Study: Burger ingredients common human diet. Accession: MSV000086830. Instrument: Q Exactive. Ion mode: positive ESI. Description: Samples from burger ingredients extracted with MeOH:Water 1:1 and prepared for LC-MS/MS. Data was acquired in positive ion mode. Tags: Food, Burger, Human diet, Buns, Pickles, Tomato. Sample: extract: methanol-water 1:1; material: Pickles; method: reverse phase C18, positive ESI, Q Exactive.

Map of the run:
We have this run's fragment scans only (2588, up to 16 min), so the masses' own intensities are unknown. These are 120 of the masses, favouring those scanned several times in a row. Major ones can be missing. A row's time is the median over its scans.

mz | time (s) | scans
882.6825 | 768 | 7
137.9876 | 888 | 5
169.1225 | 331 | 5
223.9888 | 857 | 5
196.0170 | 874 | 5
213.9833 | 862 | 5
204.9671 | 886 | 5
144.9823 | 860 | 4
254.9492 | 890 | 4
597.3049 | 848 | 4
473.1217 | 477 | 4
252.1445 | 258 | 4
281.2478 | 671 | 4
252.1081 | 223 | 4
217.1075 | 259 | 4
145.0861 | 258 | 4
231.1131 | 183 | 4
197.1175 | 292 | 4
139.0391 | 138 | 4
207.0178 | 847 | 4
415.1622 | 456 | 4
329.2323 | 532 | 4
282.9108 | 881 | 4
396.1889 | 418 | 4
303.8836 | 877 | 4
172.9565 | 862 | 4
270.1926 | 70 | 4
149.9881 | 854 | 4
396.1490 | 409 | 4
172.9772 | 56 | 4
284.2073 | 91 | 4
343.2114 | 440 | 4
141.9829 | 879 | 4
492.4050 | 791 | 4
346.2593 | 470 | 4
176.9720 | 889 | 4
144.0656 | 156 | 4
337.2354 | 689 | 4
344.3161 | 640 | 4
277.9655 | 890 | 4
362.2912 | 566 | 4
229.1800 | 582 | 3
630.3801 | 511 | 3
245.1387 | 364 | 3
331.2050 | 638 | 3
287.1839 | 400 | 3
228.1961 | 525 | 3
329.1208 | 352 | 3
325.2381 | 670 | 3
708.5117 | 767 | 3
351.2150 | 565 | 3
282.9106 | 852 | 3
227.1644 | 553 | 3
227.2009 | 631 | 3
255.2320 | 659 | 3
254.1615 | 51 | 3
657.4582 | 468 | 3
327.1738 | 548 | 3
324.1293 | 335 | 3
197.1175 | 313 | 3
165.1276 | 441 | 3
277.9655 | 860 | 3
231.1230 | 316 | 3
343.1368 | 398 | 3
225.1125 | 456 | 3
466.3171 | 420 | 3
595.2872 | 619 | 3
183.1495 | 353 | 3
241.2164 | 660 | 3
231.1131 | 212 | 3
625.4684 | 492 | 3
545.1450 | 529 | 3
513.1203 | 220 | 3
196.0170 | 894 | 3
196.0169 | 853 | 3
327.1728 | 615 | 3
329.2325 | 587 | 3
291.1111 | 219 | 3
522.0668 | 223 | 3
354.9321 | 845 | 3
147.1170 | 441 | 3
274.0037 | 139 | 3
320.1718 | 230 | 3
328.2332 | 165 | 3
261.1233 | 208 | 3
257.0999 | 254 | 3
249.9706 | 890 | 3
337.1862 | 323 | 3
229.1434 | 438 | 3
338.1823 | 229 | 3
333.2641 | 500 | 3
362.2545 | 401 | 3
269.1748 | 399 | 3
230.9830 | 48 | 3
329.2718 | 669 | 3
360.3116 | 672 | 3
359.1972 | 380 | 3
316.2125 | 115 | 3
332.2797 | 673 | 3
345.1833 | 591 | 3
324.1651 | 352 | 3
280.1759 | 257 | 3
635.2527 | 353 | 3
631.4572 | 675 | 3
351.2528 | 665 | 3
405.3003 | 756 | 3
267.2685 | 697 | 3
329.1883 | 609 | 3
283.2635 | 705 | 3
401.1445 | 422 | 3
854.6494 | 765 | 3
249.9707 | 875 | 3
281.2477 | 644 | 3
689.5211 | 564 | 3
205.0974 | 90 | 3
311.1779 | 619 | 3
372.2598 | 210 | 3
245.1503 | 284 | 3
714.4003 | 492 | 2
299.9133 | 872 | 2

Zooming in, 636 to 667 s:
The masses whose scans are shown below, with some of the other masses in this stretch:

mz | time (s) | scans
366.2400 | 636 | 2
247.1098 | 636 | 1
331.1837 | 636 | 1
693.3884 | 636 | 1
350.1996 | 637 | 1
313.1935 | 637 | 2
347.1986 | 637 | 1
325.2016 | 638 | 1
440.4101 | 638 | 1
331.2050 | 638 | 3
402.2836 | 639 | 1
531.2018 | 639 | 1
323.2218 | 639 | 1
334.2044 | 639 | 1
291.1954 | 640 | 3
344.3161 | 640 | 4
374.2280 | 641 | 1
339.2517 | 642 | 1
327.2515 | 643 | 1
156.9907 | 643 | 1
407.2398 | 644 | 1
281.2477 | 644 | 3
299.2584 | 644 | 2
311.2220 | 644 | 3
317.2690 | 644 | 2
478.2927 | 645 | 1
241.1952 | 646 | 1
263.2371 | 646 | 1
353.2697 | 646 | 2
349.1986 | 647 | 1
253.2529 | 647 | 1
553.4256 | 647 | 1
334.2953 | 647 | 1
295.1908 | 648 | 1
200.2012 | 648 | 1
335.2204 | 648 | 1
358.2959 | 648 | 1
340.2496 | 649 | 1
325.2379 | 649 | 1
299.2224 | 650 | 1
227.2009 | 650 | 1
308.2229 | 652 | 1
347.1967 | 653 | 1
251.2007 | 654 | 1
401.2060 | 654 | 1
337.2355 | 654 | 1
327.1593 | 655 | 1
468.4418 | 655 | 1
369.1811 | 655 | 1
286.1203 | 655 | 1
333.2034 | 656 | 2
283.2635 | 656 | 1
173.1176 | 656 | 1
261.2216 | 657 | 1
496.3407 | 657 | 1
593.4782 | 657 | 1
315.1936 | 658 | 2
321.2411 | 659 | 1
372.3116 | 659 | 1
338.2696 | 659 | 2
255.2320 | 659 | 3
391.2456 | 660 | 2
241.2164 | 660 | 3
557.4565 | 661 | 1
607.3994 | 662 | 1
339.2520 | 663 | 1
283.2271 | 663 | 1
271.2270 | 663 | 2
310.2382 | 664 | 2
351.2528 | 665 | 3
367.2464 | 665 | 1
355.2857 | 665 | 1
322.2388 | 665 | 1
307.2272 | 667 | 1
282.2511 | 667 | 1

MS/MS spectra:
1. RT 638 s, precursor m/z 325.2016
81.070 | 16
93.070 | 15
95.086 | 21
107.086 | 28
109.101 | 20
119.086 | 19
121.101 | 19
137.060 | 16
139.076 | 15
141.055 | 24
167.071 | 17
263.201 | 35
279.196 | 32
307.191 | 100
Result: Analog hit: FA 18:2;O3 | [M+H-2H2O]+ | delta +31.9898 | +O2. That gives C18H29O5+. The scaffold is a hypothesis.
Assigned peaks:
- 81.070 C6H9+
- 93.070 C7H9+
- 95.086 C7H11+
- 107.086 C8H11+
- 109.101 C8H13+
- 119.086 C9H11+
- 137.060 C8H9O2+
- 139.076 C8H11O2+
- 141.055 C7H9O3+
- 167.071 C9H11O3+
- 279.196 C17H27O3+ (loss of CH2O2)
- 307.191 C18H27O4+ (loss of H2O)

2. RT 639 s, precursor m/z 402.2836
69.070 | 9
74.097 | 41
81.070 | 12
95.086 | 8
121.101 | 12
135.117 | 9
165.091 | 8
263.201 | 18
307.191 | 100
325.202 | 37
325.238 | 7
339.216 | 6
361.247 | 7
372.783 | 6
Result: Best ion formula, uncertain: C19H41NNaO6+. Another ion of the same compound would help confirm this.

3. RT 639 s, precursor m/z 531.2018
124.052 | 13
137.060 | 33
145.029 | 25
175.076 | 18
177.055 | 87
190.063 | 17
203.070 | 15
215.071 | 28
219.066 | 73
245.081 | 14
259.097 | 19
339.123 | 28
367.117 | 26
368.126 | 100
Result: Best ion formula, uncertain: C31H31O8+.
Assigned peaks:
- 124.052 C7H8O2+•
- 137.060 C8H9O2+
- 145.029 C9H5O2+
- 175.076 C11H11O2+
- 177.055 C10H9O3+
- 190.063 C11H10O3+•
- 203.070 C12H11O3+
- 215.071 C13H11O3+
- 219.066 C12H11O4+
- 245.081 C14H13O4+
- 259.097 C15H15O4+
- 339.123 C20H19O5+
- 367.117 C21H19O6+
- 368.126 C21H20O6+•

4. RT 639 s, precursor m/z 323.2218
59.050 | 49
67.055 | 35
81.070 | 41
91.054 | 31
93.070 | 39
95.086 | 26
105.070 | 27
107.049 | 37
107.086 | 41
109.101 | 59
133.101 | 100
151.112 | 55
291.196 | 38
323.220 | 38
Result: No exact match. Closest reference: FA 18:3;O2 ([M+H-H2O]+ 293.2111), shifted by +30.0106 (+CH2O). That gives C19H31O4+. The link is tentative.
Assigned peaks:
- 67.055 C5H7+
- 81.070 C6H9+
- 91.054 C7H7+
- 93.070 C7H9+
- 95.086 C7H11+
- 105.070 C8H9+
- 107.049 C7H7O+
- 107.086 C8H11+
- 109.101 C8H13+
- 151.112 C10H15O+
- 323.220 C19H31O4+ precursor

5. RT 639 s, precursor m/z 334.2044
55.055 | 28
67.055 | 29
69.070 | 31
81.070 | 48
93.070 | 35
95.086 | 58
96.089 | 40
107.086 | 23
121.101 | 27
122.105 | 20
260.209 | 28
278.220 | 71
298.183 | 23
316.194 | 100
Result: Precursor loses H2O to 316.194, 2 H2O to 298.183. Small ions: 107.086 C8H11+, 95.086 C7H11+, 93.070 C7H9+, 81.070 C6H9+, 69.070 C5H9+, 67.055 C5H7+, 55.055 C4H7+. Formula: undetermined. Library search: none.

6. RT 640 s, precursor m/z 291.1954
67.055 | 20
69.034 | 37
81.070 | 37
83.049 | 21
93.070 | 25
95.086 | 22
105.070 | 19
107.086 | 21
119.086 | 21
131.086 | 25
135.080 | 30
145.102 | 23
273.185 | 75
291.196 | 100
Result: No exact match. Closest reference: Prostaglandin A1, CCCCCC(O)C=CC1C=CC(=O)C1CCCCCCC(=O)O ([M+H-H2O]+ 319.2268), shifted by -28.0313 (-C2H4). That gives C18H27O3+. The scaffold is a hypothesis.
Assigned peaks:
- 67.055 C5H7+
- 81.070 C6H9+
- 93.070 C7H9+
- 95.086 C7H11+
- 105.070 C8H9+
- 107.086 C8H11+
- 119.086 C9H11+
- 131.086 C10H11+
- 135.080 C9H11O+
- 145.102 C11H13+
- 273.185 C18H25O2+ (loss of H2O)
- 291.196 C18H27O3+ precursor

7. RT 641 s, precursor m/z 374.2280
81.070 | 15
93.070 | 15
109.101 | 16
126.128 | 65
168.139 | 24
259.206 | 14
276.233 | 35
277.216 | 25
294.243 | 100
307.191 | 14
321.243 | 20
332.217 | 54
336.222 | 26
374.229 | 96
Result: Precursor loses C2H2O to 332.217. Small ions: 168.139 C10H18NO+, 126.128 C8H16N+, 109.101 C8H13+, 93.070 C7H9+, 81.070 C6H9+. Formula: undetermined. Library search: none.

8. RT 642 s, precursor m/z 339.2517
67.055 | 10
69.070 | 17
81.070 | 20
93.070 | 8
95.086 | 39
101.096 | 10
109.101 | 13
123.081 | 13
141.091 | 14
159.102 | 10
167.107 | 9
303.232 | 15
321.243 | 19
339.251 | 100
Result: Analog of FA 18:2;O; mass difference +42.0106, +C2H2O. Likely C20H34O4, observed as [M+H]+. Treat the relationship as a lead only.
Assigned peaks:
- 67.055 C5H7+
- 69.070 C5H9+
- 81.070 C6H9+
- 93.070 C7H9+
- 95.086 C7H11+
- 109.101 C8H13+
- 123.081 C8H11O+
- 141.091 C8H13O2+
- 167.107 C10H15O2+
- 303.232 C20H31O2+ (loss of 2 H2O)
- 321.243 C20H33O3+ (loss of H2O)
- 339.251 C20H35O4+ precursor

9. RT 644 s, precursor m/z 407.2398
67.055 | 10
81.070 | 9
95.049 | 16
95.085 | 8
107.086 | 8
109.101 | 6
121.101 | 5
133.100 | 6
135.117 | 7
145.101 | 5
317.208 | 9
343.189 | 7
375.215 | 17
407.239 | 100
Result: Small ions: 145.101 C11H13+, 109.101 C8H13+, 107.086 C8H11+, 95.085 C7H11+, 95.049 C6H7O+, 81.070 C6H9+, 67.055 C5H7+. Formula: undetermined. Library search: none.

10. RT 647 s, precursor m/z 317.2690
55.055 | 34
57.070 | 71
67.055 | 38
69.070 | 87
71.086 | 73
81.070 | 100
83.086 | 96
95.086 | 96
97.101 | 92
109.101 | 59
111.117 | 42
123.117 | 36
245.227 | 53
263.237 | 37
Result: Level 3: C18H36O4 | [M+H]+ | 9,10-Dihydroxystearic acid or isomer | CCCCCCCCC(O)C(O)CCCCCCCC(=O)O Chain, branch and double-bond positions are not determined. Compound class: Fatty Acyls.
Assigned peaks:
- 55.055 C4H7+
- 57.070 C4H9+
- 67.055 C5H7+
- 69.070 C5H9+
- 71.086 C5H11+
- 81.070 C6H9+
- 83.086 C6H11+
- 95.086 C7H11+
- 97.101 C7H13+
- 109.101 C8H13+
- 263.237 C18H31O+ (loss of 3 H2O)

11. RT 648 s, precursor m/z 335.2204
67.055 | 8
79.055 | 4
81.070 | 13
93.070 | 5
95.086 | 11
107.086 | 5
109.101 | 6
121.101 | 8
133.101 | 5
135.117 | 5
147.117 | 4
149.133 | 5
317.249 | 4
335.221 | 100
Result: C18H32NaO4+; most likely C18H32O4 as [M+Na]+. No structure assigned.
Assigned peaks:
- 67.055 C5H7+
- 79.055 C6H7+
- 81.070 C6H9+
- 93.070 C7H9+
- 95.086 C7H11+
- 107.086 C8H11+
- 109.101 C8H13+
- 147.117 C11H15+
- 149.133 C11H17+
- 335.221 C18H32NaO4+ precursor

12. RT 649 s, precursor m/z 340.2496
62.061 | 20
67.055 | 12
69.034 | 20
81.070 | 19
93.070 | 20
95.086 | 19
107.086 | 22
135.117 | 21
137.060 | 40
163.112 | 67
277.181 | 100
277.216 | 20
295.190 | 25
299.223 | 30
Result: Ranked ion formulas (unconfirmed): C19H34NO4+ 0.55. Assuming C19H34NO4+: assigned ions: 299.223 C17H31O4+, 295.190 C17H27O4+, 277.216 C18H29O2+, 277.181 C17H25O3+, 163.112 C11H15O+, 137.060 C8H9O2+, 107.086 C8H11+, 95.086 C7H11+, 93.070 C7H9+, 81.070 C6H9+, 69.034 C4H5O+, 67.055 C5H7+. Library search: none.

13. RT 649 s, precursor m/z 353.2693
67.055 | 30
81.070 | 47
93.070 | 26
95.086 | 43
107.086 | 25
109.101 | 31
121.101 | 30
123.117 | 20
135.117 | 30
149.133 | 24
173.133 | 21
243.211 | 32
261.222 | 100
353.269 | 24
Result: A weak lead: MG 18:3, C21H36O4, [M+H]+.
Assigned peaks:
- 67.055 C5H7+
- 81.070 C6H9+
- 93.070 C7H9+
- 95.086 C7H11+
- 107.086 C8H11+
- 109.101 C8H13+
- 123.117 C9H15+
- 149.133 C11H17+
- 173.133 C13H17+
- 243.211 C18H27+
- 261.222 C18H29O+ (loss of C3H8O3)
- 353.269 C21H37O4+ precursor

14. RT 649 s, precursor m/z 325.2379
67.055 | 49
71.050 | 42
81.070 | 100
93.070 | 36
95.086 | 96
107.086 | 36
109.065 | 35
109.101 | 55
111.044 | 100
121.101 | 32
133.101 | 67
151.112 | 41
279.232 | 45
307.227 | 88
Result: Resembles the [M+H]+ spectrum of FA 18:3;O (m/z 295.2268); the precursor differs by +CH2O. Likely C19H32O4, observed as [M+H]+. The formula is firmer than the structure.
Assigned peaks:
- 67.055 C5H7+
- 81.070 C6H9+
- 93.070 C7H9+
- 95.086 C7H11+
- 107.086 C8H11+
- 109.065 C7H9O+
- 109.101 C8H13+
- 111.044 C6H7O2+
- 151.112 C10H15O+
- 279.232 C18H31O2+ (loss of CH2O2)
- 307.227 C19H31O3+ (loss of H2O)

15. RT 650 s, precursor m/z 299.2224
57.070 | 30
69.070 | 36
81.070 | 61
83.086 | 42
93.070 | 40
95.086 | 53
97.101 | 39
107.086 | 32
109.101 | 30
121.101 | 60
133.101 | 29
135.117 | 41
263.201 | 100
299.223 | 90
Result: The ion is C17H31O4+.
Assigned peaks:
- 57.070 C4H9+
- 69.070 C5H9+
- 81.070 C6H9+
- 83.086 C6H11+
- 93.070 C7H9+
- 95.086 C7H11+
- 97.101 C7H13+
- 107.086 C8H11+
- 109.101 C8H13+
- 263.201 C17H27O2+ (loss of 2 H2O)
- 299.223 C17H31O4+ precursor

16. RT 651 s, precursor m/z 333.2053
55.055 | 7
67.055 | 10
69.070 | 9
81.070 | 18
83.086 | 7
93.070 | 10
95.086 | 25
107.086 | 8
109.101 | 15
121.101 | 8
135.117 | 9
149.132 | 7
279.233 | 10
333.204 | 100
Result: Best ion formula, uncertain: C18H30NaO4+.
Assigned peaks:
- 55.055 C4H7+
- 67.055 C5H7+
- 69.070 C5H9+
- 81.070 C6H9+
- 83.086 C6H11+
- 93.070 C7H9+
- 95.086 C7H11+
- 107.086 C8H11+
- 109.101 C8H13+
- 149.132 C11H17+
- 333.204 C18H30NaO4+ precursor

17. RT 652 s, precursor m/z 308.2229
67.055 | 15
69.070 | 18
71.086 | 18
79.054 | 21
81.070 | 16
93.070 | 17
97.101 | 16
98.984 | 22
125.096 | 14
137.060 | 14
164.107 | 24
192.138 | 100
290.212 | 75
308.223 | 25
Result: The ion is C18H30NO3+.
Assigned peaks:
- 67.055 C5H7+
- 69.070 C5H9+
- 71.086 C5H11+
- 79.054 C6H7+
- 81.070 C6H9+
- 93.070 C7H9+
- 97.101 C7H13+
- 125.096 C8H13O+
- 137.060 C8H9O2+
- 164.107 C10H14NO+
- 192.138 C12H18NO+
- 290.212 C18H28NO2+ (loss of H2O)
- 308.223 C18H30NO3+ precursor

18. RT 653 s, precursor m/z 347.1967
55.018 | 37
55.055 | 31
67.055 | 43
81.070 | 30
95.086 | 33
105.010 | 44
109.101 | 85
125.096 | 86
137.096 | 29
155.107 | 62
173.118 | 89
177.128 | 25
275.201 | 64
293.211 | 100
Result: Small ions: 173.118 C9H17O3+, 155.107 C9H15O2+, 137.096 C9H13O+, 125.096 C8H13O+, 109.101 C8H13+, 95.086 C7H11+, 81.070 C6H9+, 67.055 C5H7+, 55.055 C4H7+, 55.018 C3H3O+. Formula: undetermined. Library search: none.

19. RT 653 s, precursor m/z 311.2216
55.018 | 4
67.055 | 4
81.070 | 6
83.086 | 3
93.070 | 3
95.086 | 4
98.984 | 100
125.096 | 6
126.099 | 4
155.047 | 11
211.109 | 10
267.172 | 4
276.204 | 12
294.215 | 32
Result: The ion is C18H31O4+. This scan alone may not settle the call. Much of the strong signal is not assigned to this ion.

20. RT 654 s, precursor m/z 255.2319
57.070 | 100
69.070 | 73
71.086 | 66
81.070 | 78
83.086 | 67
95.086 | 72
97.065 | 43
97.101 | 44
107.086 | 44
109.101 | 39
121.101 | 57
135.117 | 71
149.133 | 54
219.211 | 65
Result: The ion is C16H31O2+. Likely class: Fatty Acyls.
Assigned peaks:
- 57.070 C4H9+
- 69.070 C5H9+
- 71.086 C5H11+
- 81.070 C6H9+
- 83.086 C6H11+
- 95.086 C7H11+
- 97.065 C6H9O+
- 97.101 C7H13+
- 107.086 C8H11+
- 109.101 C8H13+
- 219.211 C16H27+ (loss of 2 H2O)

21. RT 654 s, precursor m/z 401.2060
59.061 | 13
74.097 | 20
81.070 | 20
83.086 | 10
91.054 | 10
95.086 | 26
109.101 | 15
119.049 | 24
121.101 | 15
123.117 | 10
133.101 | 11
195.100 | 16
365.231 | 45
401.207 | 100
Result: Small ions: 123.117 C9H15+, 109.101 C8H13+, 95.086 C7H11+, 91.054 C7H7+, 83.086 C6H11+, 81.070 C6H9+, 74.097 C4H12N+, 59.061 C2H7N2+. Formula: undetermined. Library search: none.

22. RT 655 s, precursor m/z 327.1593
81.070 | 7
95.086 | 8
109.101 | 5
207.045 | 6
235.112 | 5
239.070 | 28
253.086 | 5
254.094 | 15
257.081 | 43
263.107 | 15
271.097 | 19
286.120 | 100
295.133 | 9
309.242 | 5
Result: The ion is C20H23O4+.
Assigned peaks:
- 81.070 C6H9+
- 95.086 C7H11+
- 109.101 C8H13+
- 235.112 C17H15O+ (loss of C3H8O3)
- 239.070 C15H11O3+ (loss of C5H12O)
- 253.086 C16H13O3+ (loss of C4H10O)
- 254.094 C16H14O3+•
- 257.081 C15H13O4+ (loss of C5H10)
- 263.107 C18H15O2+
- 271.097 C16H15O4+ (loss of C4H8)
- 286.120 C17H18O4+•
- 295.133 C19H19O3+ (loss of CH4O)

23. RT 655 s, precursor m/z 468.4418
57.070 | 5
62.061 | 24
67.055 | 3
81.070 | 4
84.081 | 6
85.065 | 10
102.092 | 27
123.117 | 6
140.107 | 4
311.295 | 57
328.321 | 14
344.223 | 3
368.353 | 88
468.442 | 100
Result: Likely CCCCCCCCCCCCCCCCCC(=O)OCCN1C(C)(C)CC(O)CC1(C)C or a close isomer (C29H57NO3, [M+H]+). Likely class: Fatty Acyls.
Assigned peaks:
- 57.070 C4H9+
- 62.061 C2H8NO+
- 81.070 C6H9+
- 84.081 C5H10N+
- 85.065 C5H9O+
- 102.092 C5H12NO+
- 123.117 C9H15+
- 140.107 C8H14NO+
- 311.295 C20H39O2+
- 328.321 C20H42NO2+
- 368.353 C23H46NO2+
- 468.442 C29H58NO3+ precursor

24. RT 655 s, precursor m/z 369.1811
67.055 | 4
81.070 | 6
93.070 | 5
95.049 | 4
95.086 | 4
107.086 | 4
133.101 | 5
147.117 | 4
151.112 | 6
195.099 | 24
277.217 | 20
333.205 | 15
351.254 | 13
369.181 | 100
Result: Precursor loses HCl to 333.205. Small ions: 151.112 C10H15O+, 147.117 C11H15+, 107.086 C8H11+, 95.086 C7H11+, 95.049 C6H7O+, 93.070 C7H9+, 81.070 C6H9+, 67.055 C5H7+. Formula: undetermined. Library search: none.

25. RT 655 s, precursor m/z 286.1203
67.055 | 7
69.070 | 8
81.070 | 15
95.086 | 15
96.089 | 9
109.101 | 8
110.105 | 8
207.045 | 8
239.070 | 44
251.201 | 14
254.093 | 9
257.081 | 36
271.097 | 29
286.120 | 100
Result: Precursor loses CH4O to 254.093. Small ions: 109.101 C8H13+, 95.086 C7H11+, 81.070 C6H9+, 69.070 C5H9+, 67.055 C5H7+. Ranked ion formulas (unconfirmed): C13H21NO4P+ 0.28. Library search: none.

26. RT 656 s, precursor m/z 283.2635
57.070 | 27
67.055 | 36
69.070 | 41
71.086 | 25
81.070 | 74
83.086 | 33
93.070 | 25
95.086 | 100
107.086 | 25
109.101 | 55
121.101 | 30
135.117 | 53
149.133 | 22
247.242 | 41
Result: C18H35O2+; most likely C18H34O2 as [M+H]+. No structure assigned.
Assigned peaks:
- 57.070 C4H9+
- 67.055 C5H7+
- 69.070 C5H9+
- 71.086 C5H11+
- 81.070 C6H9+
- 83.086 C6H11+
- 93.070 C7H9+
- 95.086 C7H11+
- 107.086 C8H11+
- 109.101 C8H13+
- 149.133 C11H17+
- 247.242 C18H31+ (loss of 2 H2O)

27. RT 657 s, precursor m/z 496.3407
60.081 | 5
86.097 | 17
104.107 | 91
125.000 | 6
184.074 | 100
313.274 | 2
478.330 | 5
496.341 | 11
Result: Lipid: LPC 16:0 (C24H50NO7P, [M+H]+). Branching and the place of the chain on the backbone are not determined.
Assigned peaks:
- 60.081 C3H10N+
- 86.097 C5H12N+
- 104.107 C5H14NO+
- 125.000 C2H6O4P+
- 184.074 C5H15NO4P+
- 478.330 C24H49NO6P+ (loss of H2O)
- 496.341 C24H51NO7P+ precursor

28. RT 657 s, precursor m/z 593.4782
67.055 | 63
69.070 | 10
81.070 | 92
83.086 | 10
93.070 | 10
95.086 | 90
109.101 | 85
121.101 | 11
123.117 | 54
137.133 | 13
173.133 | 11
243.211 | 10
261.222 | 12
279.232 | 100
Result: The ion is C36H65O6+.
Assigned peaks:
- 67.055 C5H7+
- 69.070 C5H9+
- 81.070 C6H9+
- 83.086 C6H11+
- 93.070 C7H9+
- 95.086 C7H11+
- 109.101 C8H13+
- 123.117 C9H15+
- 137.133 C10H17+
- 173.133 C13H17+
- 243.211 C18H27+
- 261.222 C18H29O+
- 279.232 C18H31O2+

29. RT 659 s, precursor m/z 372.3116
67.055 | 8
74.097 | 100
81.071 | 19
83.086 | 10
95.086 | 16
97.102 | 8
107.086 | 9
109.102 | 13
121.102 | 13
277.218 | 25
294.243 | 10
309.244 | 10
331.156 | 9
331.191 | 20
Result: The ion is C21H42NO4+.
Assigned peaks:
- 67.055 C5H7+
- 81.071 C6H9+
- 83.086 C6H11+
- 95.086 C7H11+
- 97.102 C7H13+
- 107.086 C8H11+
- 109.102 C8H13+
- 294.243 C18H32NO2+
- 309.244 C19H33O3+

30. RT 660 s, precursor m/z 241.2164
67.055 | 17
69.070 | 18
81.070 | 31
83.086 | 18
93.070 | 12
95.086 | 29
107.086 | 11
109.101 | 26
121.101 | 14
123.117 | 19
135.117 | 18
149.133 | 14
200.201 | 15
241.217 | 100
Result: Level 3: related to FA 18:2;O, with -C3H4O (-56.0262 Da). Likely C15H28O2, observed as [M+H]+. The scaffold is a hypothesis.
Assigned peaks:
- 67.055 C5H7+
- 69.070 C5H9+
- 81.070 C6H9+
- 83.086 C6H11+
- 93.070 C7H9+
- 95.086 C7H11+
- 107.086 C8H11+
- 109.101 C8H13+
- 123.117 C9H15+
- 241.217 C15H29O2+ precursor

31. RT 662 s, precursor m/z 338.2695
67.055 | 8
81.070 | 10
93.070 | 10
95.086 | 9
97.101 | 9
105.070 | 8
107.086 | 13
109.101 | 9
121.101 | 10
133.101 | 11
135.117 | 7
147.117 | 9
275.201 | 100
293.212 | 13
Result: The ion is C20H36NO3+.
Assigned peaks:
- 67.055 C5H7+
- 81.070 C6H9+
- 93.070 C7H9+
- 95.086 C7H11+
- 97.101 C7H13+
- 105.070 C8H9+
- 107.086 C8H11+
- 109.101 C8H13+
- 147.117 C11H15+
- 275.201 C18H27O2+
- 293.212 C18H29O3+ (loss of C2H7N)

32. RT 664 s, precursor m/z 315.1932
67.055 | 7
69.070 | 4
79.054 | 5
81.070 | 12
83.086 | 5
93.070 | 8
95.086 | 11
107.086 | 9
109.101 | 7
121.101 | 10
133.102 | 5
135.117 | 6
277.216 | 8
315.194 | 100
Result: C18H28NaO3+; most likely C18H28O3 as [M+Na]+. No structure assigned.
Assigned peaks:
- 67.055 C5H7+
- 69.070 C5H9+
- 79.054 C6H7+
- 81.070 C6H9+
- 83.086 C6H11+
- 93.070 C7H9+
- 95.086 C7H11+
- 107.086 C8H11+
- 109.101 C8H13+
- 315.194 C18H28NaO3+ precursor

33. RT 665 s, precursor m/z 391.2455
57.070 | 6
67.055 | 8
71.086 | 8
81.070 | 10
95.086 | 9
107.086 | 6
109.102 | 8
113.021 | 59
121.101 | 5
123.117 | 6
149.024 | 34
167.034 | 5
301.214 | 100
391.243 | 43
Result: Small ions: 123.117 C9H15+, 109.102 C8H13+, 107.086 C8H11+, 95.086 C7H11+, 81.070 C6H9+, 71.086 C5H11+, 67.055 C5H7+, 57.070 C4H9+. Ranked ion formulas (unconfirmed): C21H36NaO5+ 0.09. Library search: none.

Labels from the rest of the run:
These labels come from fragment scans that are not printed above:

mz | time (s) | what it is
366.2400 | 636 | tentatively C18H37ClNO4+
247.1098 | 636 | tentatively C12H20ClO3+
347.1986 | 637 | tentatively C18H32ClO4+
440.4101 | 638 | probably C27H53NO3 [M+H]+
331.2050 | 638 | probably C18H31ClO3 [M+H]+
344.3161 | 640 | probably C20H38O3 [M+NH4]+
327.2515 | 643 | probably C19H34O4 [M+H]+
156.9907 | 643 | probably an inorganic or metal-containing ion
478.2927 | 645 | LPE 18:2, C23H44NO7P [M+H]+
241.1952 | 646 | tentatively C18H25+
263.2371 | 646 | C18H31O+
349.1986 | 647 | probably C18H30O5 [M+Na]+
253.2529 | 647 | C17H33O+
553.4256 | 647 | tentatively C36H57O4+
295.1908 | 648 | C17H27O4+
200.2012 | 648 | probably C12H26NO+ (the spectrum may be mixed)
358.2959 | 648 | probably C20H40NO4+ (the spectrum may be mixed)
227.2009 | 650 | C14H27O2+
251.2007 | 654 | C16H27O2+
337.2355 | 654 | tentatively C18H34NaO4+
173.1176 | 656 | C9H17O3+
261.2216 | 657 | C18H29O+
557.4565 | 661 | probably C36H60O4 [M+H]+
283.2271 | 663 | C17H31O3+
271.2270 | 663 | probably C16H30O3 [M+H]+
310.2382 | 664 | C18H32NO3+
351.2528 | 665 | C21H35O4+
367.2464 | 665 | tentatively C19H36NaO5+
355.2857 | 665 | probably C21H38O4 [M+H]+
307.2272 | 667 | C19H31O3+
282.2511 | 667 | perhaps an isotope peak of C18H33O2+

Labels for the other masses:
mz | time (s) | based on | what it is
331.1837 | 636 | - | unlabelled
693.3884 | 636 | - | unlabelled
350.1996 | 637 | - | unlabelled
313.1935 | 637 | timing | probably [M+H-H2O]+ of the molecule that gives 331.2050 (C18H31ClO3)
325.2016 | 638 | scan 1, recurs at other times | C18H29O5+ (perhaps background, or a peak's tail)
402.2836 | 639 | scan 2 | tentatively C19H41NNaO6+
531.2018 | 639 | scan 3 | tentatively C31H31O8+
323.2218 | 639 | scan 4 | C19H31O4+
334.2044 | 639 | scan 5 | unlabelled
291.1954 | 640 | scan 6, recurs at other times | C18H27O3+ (perhaps background, or a peak's tail)
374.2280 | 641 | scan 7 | unlabelled
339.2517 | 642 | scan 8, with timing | probably C20H34O4 [M+H]+, though it may just be [M+Na]+ of the molecule that gives 317.2690 (tentatively 9,10-Dihydroxystearic acid or an isomer)
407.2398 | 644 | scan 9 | unlabelled
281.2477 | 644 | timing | probably [M+H-2H2O]+ of the molecule that gives 317.2690 (tentatively 9,10-Dihydroxystearic acid or an isomer)
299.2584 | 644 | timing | probably [M+H-H2O]+ of the molecule that gives 317.2690 (tentatively 9,10-Dihydroxystearic acid or an isomer)
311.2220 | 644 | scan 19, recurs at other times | probably C18H31O4+ (the spectrum may be mixed) (perhaps background, or a peak's tail)
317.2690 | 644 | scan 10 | tentatively 9,10-Dihydroxystearic acid or an isomer, C18H36O4 [M+H]+
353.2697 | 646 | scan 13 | tentatively MG 18:3, C21H36O4 [M+H]+
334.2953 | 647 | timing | probably [M+NH4]+ of the molecule that gives 317.2690 (tentatively 9,10-Dihydroxystearic acid or an isomer)
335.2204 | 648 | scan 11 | probably C18H32O4 [M+Na]+
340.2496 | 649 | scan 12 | unlabelled
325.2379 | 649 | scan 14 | probably C19H32O4 [M+H]+
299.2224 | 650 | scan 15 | C17H31O4+
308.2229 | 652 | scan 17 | C18H30NO3+
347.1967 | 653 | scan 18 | unlabelled
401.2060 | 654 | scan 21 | unlabelled
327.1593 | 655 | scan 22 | C20H23O4+
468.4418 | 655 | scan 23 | likely CCCCCCCCCCCCCCCCCC(=O)OCCN1C(C)(C)CC(O)CC1(C)C or an isomer, C29H57NO3 [M+H]+, usually a lab contaminant
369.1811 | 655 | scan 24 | unlabelled
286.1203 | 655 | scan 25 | unlabelled
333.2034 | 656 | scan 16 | tentatively C18H30NaO4+
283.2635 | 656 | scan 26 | probably C18H34O2 [M+H]+
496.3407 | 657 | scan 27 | LPC 16:0, C24H50NO7P [M+H]+
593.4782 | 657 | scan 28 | C36H65O6+
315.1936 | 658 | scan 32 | probably C18H28O3 [M+Na]+
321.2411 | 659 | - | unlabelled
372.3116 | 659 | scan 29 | C21H42NO4+
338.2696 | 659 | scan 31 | C20H36NO3+
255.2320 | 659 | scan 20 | C16H31O2+
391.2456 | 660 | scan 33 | unlabelled
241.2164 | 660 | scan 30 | probably C15H28O2 [M+H]+
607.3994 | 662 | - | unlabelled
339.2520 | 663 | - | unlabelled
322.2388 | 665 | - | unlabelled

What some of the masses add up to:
- At 638 s, 2 masses probably come from one molecule, C18H31ClO3: 331.2050 [M+H]+ and 313.1935 [M+H-H2O]+.
- At 644 s, 4 masses probably come from one molecule, tentatively 9,10-Dihydroxystearic acid or an isomer (C18H36O4): 317.2690 [M+H]+, 334.2953 [M+NH4]+, 299.2584 [M+H-H2O]+ and 281.2477 [M+H-2H2O]+.